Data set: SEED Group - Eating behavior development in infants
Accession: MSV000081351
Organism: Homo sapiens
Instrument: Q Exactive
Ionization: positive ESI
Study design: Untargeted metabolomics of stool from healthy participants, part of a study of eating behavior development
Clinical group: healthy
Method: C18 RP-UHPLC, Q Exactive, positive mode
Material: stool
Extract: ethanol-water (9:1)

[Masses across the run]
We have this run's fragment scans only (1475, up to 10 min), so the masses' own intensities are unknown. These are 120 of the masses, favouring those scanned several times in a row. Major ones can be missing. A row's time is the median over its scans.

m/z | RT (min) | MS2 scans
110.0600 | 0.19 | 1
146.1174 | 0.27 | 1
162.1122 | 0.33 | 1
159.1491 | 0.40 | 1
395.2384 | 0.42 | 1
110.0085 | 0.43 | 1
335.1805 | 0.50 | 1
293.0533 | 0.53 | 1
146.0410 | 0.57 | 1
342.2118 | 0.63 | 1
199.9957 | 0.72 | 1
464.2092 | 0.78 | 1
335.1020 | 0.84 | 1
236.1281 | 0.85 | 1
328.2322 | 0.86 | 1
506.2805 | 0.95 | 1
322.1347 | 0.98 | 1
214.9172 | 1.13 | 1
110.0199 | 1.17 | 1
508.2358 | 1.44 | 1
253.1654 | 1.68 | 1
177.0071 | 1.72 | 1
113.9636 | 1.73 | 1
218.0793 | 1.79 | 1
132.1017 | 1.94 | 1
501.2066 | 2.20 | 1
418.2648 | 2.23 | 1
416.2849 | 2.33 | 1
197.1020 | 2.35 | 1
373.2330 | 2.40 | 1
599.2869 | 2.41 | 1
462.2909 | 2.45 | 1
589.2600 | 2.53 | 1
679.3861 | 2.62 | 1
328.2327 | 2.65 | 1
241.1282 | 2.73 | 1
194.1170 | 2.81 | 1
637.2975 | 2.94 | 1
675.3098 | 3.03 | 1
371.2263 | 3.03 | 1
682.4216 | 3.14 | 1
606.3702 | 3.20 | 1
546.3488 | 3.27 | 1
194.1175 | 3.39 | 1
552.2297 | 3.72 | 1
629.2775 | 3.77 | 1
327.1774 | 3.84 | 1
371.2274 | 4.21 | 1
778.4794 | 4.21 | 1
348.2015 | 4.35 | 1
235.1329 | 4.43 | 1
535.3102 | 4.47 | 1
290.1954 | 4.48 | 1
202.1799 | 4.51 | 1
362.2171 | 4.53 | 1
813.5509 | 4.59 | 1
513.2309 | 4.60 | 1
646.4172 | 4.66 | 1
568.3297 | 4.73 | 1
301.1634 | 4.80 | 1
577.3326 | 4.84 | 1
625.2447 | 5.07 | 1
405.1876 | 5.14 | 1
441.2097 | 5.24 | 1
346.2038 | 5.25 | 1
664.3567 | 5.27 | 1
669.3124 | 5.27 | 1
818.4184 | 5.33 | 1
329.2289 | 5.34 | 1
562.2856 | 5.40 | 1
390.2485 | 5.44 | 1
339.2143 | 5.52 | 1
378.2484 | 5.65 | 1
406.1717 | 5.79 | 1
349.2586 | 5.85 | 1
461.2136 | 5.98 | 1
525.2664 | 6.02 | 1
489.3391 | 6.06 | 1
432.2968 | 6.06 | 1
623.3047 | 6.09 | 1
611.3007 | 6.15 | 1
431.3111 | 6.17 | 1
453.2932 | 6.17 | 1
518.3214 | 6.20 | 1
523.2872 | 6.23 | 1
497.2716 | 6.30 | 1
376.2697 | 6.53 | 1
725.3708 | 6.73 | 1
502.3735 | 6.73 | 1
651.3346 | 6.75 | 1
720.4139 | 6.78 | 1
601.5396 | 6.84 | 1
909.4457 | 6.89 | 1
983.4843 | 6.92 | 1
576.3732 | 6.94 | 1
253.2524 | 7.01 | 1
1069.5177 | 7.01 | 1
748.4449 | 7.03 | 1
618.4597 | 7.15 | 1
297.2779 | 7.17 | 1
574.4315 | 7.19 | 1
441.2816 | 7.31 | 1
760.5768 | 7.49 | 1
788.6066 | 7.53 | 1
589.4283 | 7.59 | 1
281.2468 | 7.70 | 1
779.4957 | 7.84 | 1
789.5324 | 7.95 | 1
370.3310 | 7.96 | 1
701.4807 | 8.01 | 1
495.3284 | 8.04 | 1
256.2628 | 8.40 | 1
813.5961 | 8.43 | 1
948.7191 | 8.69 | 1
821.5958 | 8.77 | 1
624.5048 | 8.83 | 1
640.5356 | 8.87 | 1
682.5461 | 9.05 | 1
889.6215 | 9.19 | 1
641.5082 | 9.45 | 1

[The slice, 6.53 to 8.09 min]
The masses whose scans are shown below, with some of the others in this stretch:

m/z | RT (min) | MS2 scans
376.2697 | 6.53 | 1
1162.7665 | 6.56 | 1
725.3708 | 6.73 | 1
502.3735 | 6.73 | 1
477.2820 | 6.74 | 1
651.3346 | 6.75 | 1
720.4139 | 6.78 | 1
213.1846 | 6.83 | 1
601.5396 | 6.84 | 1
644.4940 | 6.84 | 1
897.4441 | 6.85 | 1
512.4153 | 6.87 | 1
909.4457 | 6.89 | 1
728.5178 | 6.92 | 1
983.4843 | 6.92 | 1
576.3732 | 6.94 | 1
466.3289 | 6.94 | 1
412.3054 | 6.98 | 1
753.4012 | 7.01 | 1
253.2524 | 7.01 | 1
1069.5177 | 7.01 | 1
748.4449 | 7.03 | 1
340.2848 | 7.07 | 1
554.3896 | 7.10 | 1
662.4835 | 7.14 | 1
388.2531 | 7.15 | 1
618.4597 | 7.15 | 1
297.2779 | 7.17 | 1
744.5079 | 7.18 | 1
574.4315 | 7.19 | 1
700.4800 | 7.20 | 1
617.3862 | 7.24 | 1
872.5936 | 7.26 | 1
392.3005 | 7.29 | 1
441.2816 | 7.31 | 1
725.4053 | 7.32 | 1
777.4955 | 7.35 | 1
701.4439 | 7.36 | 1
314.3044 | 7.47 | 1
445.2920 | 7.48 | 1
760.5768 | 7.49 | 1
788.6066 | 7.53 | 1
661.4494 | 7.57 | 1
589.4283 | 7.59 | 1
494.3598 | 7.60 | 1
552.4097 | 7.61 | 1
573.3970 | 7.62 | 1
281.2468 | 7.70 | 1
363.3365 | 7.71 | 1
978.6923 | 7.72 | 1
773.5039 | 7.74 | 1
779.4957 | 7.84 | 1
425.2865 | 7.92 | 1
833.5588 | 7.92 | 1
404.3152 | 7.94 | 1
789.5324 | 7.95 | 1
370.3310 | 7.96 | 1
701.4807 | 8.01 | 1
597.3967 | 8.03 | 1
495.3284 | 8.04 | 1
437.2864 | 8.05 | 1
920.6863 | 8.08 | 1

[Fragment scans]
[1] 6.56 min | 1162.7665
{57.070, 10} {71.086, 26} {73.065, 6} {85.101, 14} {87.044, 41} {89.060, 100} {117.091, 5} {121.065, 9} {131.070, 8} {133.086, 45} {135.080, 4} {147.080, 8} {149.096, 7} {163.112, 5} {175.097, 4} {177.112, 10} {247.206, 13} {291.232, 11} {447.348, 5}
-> Low-mass fragments fit 149.096 C10H13O+, 131.070 C6H11O3+, 89.060 C4H9O2+, 87.044 C4H7O2+, 85.101 C6H13+, 73.065 C4H9O+, 71.086 C5H11+, 57.070 C4H9+. No formula scored well. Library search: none.

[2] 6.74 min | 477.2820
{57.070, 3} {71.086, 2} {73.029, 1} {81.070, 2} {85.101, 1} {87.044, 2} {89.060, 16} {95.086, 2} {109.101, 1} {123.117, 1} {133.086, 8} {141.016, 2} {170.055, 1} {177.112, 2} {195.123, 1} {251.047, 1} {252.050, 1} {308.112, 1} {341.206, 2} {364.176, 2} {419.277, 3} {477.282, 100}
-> Best ion formula, uncertain: C25H42NaO7+. Confidence 0.77.
Fragment ions:
  57.070 C4H9+
  71.086 C5H11+
  73.029 C3H5O2+
  81.070 C6H9+
  85.101 C6H13+
  87.044 C4H7O2+
  95.086 C7H11+
  109.101 C8H13+
  123.117 C9H15+
  141.016 C4H6NaO4+
  195.123 C8H19O5+
  419.277 C23H40NaO5+ loss of C2H2O2
  477.282 C25H42NaO7+ (precursor)

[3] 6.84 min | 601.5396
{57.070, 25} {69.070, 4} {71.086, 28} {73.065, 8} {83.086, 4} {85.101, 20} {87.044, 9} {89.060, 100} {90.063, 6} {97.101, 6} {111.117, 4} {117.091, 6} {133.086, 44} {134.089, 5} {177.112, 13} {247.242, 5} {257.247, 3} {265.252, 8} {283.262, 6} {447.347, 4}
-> Best ion formula, uncertain: C36H73O6+. Confidence 0.68.
Fragment ions:
  57.070 C4H9+
  71.086 C5H11+
  73.065 C4H9O+
  83.086 C6H11+
  85.101 C6H13+
  87.044 C4H7O2+
  97.101 C7H13+
  117.091 C6H13O2+
  247.242 C18H31+
  265.252 C18H33O+
  283.262 C18H35O2+

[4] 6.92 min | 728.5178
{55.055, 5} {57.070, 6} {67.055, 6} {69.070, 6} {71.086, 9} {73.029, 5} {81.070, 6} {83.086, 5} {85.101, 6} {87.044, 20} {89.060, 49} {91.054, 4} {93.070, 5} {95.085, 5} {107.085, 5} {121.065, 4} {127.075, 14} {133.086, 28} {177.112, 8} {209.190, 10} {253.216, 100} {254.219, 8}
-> Low-mass fragments fit 127.075 C7H11O2+, 107.085 C8H11+, 95.085 C7H11+, 93.070 C7H9+, 89.060 C4H9O2+, 87.044 C4H7O2+, 85.101 C6H13+, 81.070 C6H9+, 71.086 C5H11+, 69.070 C5H9+, 67.055 C5H7+, 57.070 C4H9+. Ranked ion formulas (unconfirmed): C40H75NO8P+ 0.23. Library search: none.

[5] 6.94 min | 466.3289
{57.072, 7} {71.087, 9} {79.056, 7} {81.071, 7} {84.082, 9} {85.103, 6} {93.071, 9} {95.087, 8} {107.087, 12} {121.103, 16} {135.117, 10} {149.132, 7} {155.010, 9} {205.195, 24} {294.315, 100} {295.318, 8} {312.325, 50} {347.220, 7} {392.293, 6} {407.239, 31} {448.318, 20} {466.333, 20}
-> Ion C23H49NO6P+, likely [M+H]+ of C23H48NO6P; structure open. Confidence 0.90. Class: Glycerophospholipids. This scan alone may not settle the call.
Fragment ions:
  135.117 C10H15+
  149.132 C11H17+
  155.010 C3H8O5P+
  205.195 C15H25+
  294.315 C20H40N+
  312.325 C20H42NO+
  392.293 C20H43NO4P+ loss of C3H6O2
  448.318 C23H47NO5P+ loss of H2O
  466.333 C23H49NO6P+ (precursor)

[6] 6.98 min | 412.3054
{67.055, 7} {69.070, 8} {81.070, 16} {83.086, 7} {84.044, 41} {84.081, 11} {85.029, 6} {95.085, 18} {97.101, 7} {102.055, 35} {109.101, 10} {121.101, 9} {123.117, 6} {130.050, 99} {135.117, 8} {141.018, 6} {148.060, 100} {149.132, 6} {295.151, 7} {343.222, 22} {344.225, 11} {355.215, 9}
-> Tentatively the lipid FA 18:1 amide of glutamic acid (C23H41NO5, [M+H]+). Confidence 0.52.
Fragment ions:
  67.055 C5H7+
  69.070 C5H9+
  81.070 C6H9+
  83.086 C6H11+
  84.044 C4H6NO+
  84.081 C5H10N+
  85.029 C4H5O2+
  95.085 C7H11+
  97.101 C7H13+
  102.055 C4H8NO2+
  109.101 C8H13+
  121.101 C9H13+
  123.117 C9H15+
  130.050 C5H8NO3+
  135.117 C10H15+
  141.018 C6H5O4+
  148.060 C5H10NO4+
  149.132 C11H17+

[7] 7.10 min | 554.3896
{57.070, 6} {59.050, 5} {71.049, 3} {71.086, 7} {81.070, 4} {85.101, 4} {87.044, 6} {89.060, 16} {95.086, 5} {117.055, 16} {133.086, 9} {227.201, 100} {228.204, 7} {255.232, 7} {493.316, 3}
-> Best ion formula, uncertain: C27H56NO10+. This scan alone may not settle the call. Confidence 0.89.
Fragment ions:
  57.070 C4H9+
  59.050 C3H7O+
  71.086 C5H11+
  87.044 C4H7O2+
  89.060 C4H9O2+
  95.086 C7H11+
  117.055 C5H9O3+
  227.201 C14H27O2+
  255.232 C16H31O2+

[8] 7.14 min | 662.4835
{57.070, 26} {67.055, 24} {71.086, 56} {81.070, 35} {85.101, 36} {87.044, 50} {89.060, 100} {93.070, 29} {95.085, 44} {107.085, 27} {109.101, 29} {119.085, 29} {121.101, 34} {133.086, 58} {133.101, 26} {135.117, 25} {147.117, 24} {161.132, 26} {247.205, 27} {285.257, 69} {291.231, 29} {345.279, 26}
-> Best ion formula, uncertain: C35H68NO10+. Confidence 0.69.
Fragment ions:
  57.070 C4H9+
  67.055 C5H7+
  71.086 C5H11+
  81.070 C6H9+
  85.101 C6H13+
  87.044 C4H7O2+
  93.070 C7H9+
  95.085 C7H11+
  107.085 C8H11+
  109.101 C8H13+
  119.085 C9H11+
  121.101 C9H13+
  135.117 C10H15+
  147.117 C11H15+
  161.132 C12H17+
  247.205 C17H27O+
  285.257 C21H33+
  291.231 C19H31O2+
  345.279 C23H37O2+

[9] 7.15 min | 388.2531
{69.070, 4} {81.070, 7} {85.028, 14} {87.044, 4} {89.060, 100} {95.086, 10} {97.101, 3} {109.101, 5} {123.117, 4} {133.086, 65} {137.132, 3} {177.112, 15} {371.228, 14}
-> Likely Octaethylene glycol, OCCOCCOCCOCCOCCOCCOCCOCCO (C16H34O9, [M+NH4]+). Confidence 0.88. Class: Organooxygen compounds.
Fragment ions:
  81.070 C6H9+
  85.028 C4H5O2+
  87.044 C4H7O2+
  89.060 C4H9O2+ (*CCOCCO)
  95.086 C7H11+
  109.101 C8H13+
  123.117 C9H15+
  177.112 C8H17O4+ (*CCOCCOCCOCCO)
  371.228 C16H35O9+ loss of NH3
Structure candidates for C16H34O9 [M+NH4]+, most likely first:
  Octaethylene glycol, OCCOCCOCCOCCOCCOCCOCCOCCO, p=88%
  none of these, p=12%

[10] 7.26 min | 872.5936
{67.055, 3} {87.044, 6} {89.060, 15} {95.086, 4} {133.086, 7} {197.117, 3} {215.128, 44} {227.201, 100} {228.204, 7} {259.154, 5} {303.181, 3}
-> Ion C43H86NO16+, likely [M+NH4]+ of C43H82O16; structure open. Confidence 0.75.
Fragment ions:
  87.044 C4H7O2+
  89.060 C4H9O2+
  215.128 C11H19O4+
  227.201 C14H27O2+
  259.154 C13H23O5+
Structure candidates for C43H82O16 [M+NH4]+, most likely first:
  CCCCCCCCCCCC(=O)OCCOCCOCCOCCOCCOCCOCCOCCOCCOCCOCCOC(=O)CCCCCCCC(=O)O (in silico), p=15%
  none of these, p=85%

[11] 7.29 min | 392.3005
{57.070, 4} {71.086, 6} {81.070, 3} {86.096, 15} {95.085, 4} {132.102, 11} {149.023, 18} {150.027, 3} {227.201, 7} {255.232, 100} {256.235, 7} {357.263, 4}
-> Best ion formula, uncertain: C20H42NO6+. Confidence 0.61.
Fragment ions:
  57.070 C4H9+
  71.086 C5H11+
  95.085 C7H11+
  227.201 C14H27O2+
  255.232 C16H31O2+
Structure candidates for C20H38O6 [M+NH4]+, most likely first:
  CCCCCCCCCCCCCC(=O)OCCOCCOCC(=O)O (in silico), p=15%
  none of these, p=85%

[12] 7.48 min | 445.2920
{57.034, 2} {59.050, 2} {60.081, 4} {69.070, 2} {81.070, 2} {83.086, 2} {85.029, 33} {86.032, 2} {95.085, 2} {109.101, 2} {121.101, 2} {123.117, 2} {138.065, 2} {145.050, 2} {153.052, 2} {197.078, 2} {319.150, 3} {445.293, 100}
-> Low-mass fragments fit 109.101 C8H13+, 85.029 C4H5O2+, 83.086 C6H11+, 81.070 C6H9+, 69.070 C5H9+, 60.081 C3H10N+, 59.050 C3H7O+, 57.034 C3H5O+. No formula scored well. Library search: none.

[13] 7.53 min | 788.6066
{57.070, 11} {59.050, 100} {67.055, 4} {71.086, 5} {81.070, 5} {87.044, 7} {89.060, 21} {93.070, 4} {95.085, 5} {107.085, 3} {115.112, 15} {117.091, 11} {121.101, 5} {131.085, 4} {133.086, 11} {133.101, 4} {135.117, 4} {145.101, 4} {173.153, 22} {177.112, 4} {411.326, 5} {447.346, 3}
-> Ion C40H86NO13+, likely [M+NH4]+ of C40H82O13; structure open. Confidence 0.83.
Fragment ions:
  57.070 C4H9+
  59.050 C3H7O+
  71.086 C5H11+
  81.070 C6H9+
  87.044 C4H7O2+
  89.060 C4H9O2+
  95.085 C7H11+
  115.112 C7H15O+
  117.091 C6H13O2+
  121.101 C9H13+
  173.153 C10H21O2+
  411.326 C28H43O2+
Structure candidates for C40H82O13 [M+NH4]+, most likely first:
  CCCCOCC(C)OCC(C)OCC(C)OCC(C)OCC(C)OCC(C)OCC(C)OCC(C)OCC(C)OCC(C)OCC(C)OCC(C)O, p=40%
  CCCCOC(C)COC(C)COC(C)COC(C)COC(C)COC(C)COC(C)COC(C)COC(C)COC(C)COC(C)COC(C)CO, p=26%
  none of these, p=34%

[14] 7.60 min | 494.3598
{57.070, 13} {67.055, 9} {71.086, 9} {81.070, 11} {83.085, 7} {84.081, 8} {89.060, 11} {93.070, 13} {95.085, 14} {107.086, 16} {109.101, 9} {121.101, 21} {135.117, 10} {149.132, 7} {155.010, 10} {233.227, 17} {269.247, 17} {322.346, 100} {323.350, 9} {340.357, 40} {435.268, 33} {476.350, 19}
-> Ion C25H53NO6P+, likely [M+H]+ of C25H52NO6P; structure open. Confidence 0.96. Class: Glycerophospholipids.
Fragment ions:
  57.070 C4H9+
  67.055 C5H7+
  71.086 C5H11+
  81.070 C6H9+
  83.085 C6H11+
  84.081 C5H10N+
  93.070 C7H9+
  95.085 C7H11+
  107.086 C8H11+
  109.101 C8H13+
  121.101 C9H13+
  135.117 C10H15+
  149.132 C11H17+
  155.010 C3H8O5P+
  233.227 C17H29+
  269.247 C17H33O2+
  322.346 C22H44N+
  340.357 C22H46NO+
  476.350 C25H51NO5P+ loss of H2O

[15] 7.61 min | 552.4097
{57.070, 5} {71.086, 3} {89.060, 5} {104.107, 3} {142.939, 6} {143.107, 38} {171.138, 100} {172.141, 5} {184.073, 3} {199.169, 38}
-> Tentatively CCCCCCCC(=O)OCCOCCOCCOCCOCCOCCOC(=O)CCCCCCC or a related isomer (C28H54O9, [M+NH4]+). Confidence 0.51.
Fragment ions:
  57.070 C4H9+
  89.060 C4H9O2+
  143.107 C8H15O2+
  171.138 C10H19O2+
  199.169 C12H23O2+
Structure candidates for C28H54O9 [M+NH4]+, most likely first:
  CCCCCCCC(=O)OCCOCCOCCOCCOCCOCCOC(=O)CCCCCCC, p=42%
  CCCCCCCCCC(=O)OCCOCCOCCOCCOCCOCCOC(=O)CCCCC, p=30%
  CCCCCCCC(=O)OCCOCCOCCOCCOCCOCCOC(=O)C(CC)CCCC, p=5%
  none of these, p=23%

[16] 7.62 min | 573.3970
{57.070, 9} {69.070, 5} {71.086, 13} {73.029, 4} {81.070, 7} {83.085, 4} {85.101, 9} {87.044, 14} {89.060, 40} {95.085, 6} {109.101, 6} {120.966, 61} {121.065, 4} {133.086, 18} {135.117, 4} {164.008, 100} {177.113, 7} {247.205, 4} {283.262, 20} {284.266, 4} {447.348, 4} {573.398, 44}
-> Ion C29H58NaO9+, likely [M+Na]+ of C29H58O9; structure open. This ion alone may not settle the call. Confidence 0.75.
Fragment ions:
  57.070 C4H9+
  69.070 C5H9+
  71.086 C5H11+
  73.029 C3H5O2+
  81.070 C6H9+
  85.101 C6H13+
  87.044 C4H7O2+
  89.060 C4H9O2+
  95.085 C7H11+
  109.101 C8H13+
  121.065 C8H9O+
  177.113 C8H17O4+
  247.205 C17H27O+
  283.262 C18H35O2+
  447.348 C28H47O4+
  573.398 C29H58NaO9+ (precursor)

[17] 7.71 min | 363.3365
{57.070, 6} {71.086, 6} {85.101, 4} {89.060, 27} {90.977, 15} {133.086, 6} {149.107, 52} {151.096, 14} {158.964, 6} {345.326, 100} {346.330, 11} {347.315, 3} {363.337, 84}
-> Neutral losses: H2O to 345.326. Ranked ion formulas (unconfirmed): C23H43N2O+ 0.95. If right, neutral C23H42N2O, [M+H]+. If C23H43N2O+: assigned ions: 345.326 C23H41N2+, 149.107 C9H13N2+, 85.101 C6H13+, 71.086 C5H11+, 57.070 C4H9+. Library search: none.

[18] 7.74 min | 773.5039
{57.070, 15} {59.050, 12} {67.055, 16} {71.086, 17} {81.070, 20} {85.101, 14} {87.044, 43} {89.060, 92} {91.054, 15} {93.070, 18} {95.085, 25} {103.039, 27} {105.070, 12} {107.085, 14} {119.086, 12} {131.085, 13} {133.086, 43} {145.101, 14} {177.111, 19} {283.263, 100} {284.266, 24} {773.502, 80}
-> Low-mass fragments fit 145.101 C11H13+, 131.085 C10H11+, 119.086 C9H11+, 107.085 C8H11+, 105.070 C8H9+, 103.039 C4H7O3+, 95.085 C7H11+, 93.070 C7H9+, 91.054 C7H7+, 89.060 C4H9O2+, 87.044 C4H7O2+, 85.101 C6H13+, 81.070 C6H9+, 71.086 C5H11+, 67.055 C5H7+, 59.050 C3H7O+, 57.070 C4H9+. No formula scored well. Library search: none.

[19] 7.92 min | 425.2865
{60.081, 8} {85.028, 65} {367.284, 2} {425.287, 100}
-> Ion C22H42NaO6+, likely [M+Na]+ of C22H42O6; structure open. This ion alone may not settle the call. Confidence 0.78.
Fragment ions:
  85.028 C4H5O2+
  425.287 C22H42NaO6+ (precursor)

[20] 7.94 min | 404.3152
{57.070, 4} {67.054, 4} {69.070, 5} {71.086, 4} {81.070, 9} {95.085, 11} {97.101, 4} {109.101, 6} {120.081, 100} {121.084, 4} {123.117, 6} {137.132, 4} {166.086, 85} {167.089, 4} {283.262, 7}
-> Likely Phe-C16:0, CCCCCCCCCCCCCCCC(=O)NC(Cc1ccccc1)C(=O)O or a close isomer (C25H41NO3, [M+H]+). Confidence 0.82. Class: Carboxylic acids and derivatives.
Fragment ions:
  69.070 C5H9+
  81.070 C6H9+
  95.085 C7H11+
  97.101 C7H13+
  109.101 C8H13+
  120.081 C8H10N+
  123.117 C9H15+
  166.086 C9H12NO2+
  283.262 C18H35O2+

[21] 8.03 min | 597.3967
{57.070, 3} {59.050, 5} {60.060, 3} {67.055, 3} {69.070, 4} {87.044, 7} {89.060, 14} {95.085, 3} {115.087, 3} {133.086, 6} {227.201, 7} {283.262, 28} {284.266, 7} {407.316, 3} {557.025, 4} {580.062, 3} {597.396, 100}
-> Best ion formula, uncertain: C31H58NaO9+. This ion alone may not settle the call. Confidence 0.58.
Fragment ions:
  57.070 C4H9+
  59.050 C3H7O+
  67.055 C5H7+
  69.070 C5H9+
  87.044 C4H7O2+
  95.085 C7H11+
  227.201 C14H27O2+
  283.262 C18H35O2+
  407.316 C25H43O4+
  597.396 C31H58NaO9+ (precursor)

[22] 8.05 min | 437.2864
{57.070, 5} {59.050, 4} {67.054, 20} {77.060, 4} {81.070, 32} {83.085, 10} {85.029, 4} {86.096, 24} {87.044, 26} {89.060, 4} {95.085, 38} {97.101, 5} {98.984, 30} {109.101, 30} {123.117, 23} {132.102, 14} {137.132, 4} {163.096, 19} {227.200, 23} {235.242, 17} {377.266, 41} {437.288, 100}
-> Neutral losses: C2H4O2 to 377.266. Low-mass fragments fit 137.132 C10H17+, 132.102 C6H14NO2+, 123.117 C9H15+, 109.101 C8H13+, 97.101 C7H13+, 95.085 C7H11+, 89.060 C4H9O2+, 87.044 C4H7O2+, 86.096 C5H12N+, 85.029 C4H5O2+, 83.085 C6H11+, 81.070 C6H9+, 77.060 C3H9O2+, 67.054 C5H7+, 59.050 C3H7O+, 57.070 C4H9+. Ranked ion formulas (unconfirmed): C20H41N2O8+ 0.09. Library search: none.

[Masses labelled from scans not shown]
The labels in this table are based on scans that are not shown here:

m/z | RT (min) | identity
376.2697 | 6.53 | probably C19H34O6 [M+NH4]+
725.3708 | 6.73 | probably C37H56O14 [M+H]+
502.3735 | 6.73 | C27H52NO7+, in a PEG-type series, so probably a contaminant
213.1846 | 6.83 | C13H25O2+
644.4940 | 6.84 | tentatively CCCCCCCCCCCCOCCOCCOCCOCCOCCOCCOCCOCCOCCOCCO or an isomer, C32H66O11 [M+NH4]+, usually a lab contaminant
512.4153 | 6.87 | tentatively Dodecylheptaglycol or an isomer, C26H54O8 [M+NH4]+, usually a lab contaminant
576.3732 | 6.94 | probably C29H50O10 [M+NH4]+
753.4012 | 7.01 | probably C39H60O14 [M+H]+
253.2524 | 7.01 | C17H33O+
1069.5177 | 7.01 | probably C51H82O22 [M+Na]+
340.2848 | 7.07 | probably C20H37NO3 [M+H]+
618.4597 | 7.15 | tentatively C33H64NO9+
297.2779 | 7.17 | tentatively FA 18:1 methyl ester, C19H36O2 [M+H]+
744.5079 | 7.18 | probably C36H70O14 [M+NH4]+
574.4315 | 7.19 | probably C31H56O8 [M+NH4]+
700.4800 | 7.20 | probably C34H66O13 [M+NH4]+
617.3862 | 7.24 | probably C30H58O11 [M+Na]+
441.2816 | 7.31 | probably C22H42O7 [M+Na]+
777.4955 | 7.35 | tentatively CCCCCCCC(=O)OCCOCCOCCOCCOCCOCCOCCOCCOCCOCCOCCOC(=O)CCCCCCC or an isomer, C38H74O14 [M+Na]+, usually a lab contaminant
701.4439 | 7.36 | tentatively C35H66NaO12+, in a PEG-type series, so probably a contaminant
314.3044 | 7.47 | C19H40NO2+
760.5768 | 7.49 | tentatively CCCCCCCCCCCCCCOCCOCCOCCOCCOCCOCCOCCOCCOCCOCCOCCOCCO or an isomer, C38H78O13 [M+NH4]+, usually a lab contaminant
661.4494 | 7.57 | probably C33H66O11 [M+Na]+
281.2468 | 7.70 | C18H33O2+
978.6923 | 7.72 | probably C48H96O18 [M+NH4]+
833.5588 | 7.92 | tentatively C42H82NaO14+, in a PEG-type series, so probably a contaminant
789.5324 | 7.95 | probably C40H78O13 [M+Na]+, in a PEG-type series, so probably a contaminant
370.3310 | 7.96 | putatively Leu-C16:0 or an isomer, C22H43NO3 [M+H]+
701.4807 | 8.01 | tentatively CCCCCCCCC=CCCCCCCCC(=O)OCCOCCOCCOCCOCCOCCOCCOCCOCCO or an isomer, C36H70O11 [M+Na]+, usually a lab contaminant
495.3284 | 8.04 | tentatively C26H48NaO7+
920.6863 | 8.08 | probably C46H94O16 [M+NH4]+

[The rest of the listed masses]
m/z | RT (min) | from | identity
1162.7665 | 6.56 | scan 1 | not assigned
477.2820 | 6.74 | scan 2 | tentatively C25H42NaO7+
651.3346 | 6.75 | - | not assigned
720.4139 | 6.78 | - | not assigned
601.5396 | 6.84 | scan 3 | tentatively C36H73O6+
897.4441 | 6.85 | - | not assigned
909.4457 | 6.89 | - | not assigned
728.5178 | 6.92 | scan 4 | not assigned
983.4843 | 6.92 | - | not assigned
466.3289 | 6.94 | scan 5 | probably C23H48NO6P [M+H]+
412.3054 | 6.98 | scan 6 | tentatively FA 18:1 amide of glutamic acid, C23H41NO5 [M+H]+
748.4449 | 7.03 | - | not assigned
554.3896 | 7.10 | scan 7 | tentatively C27H56NO10+
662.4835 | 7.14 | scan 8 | tentatively C35H68NO10+
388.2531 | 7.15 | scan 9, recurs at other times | likely Octaethylene glycol, C16H34O9 [M+NH4]+, usually a lab contaminant (perhaps background, or a peak's tail)
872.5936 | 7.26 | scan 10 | probably C43H82O16 [M+NH4]+
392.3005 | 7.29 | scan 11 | tentatively C20H42NO6+
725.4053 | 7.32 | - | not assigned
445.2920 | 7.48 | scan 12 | not assigned
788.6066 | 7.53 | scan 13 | probably C40H82O13 [M+NH4]+
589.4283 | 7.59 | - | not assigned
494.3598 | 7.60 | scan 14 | probably C25H52NO6P [M+H]+
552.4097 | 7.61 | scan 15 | tentatively CCCCCCCC(=O)OCCOCCOCCOCCOCCOCCOC(=O)CCCCCCC or an isomer, C28H54O9 [M+NH4]+, usually a lab contaminant
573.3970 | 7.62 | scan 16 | probably C29H58O9 [M+Na]+
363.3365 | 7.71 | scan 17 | not assigned
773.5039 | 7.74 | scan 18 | not assigned
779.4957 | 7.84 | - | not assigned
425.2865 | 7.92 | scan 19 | probably C22H42O6 [M+Na]+
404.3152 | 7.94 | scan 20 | likely Phe-C16:0 or an isomer, C25H41NO3 [M+H]+
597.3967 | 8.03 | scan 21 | tentatively C31H58NaO9+
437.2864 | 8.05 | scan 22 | not assigned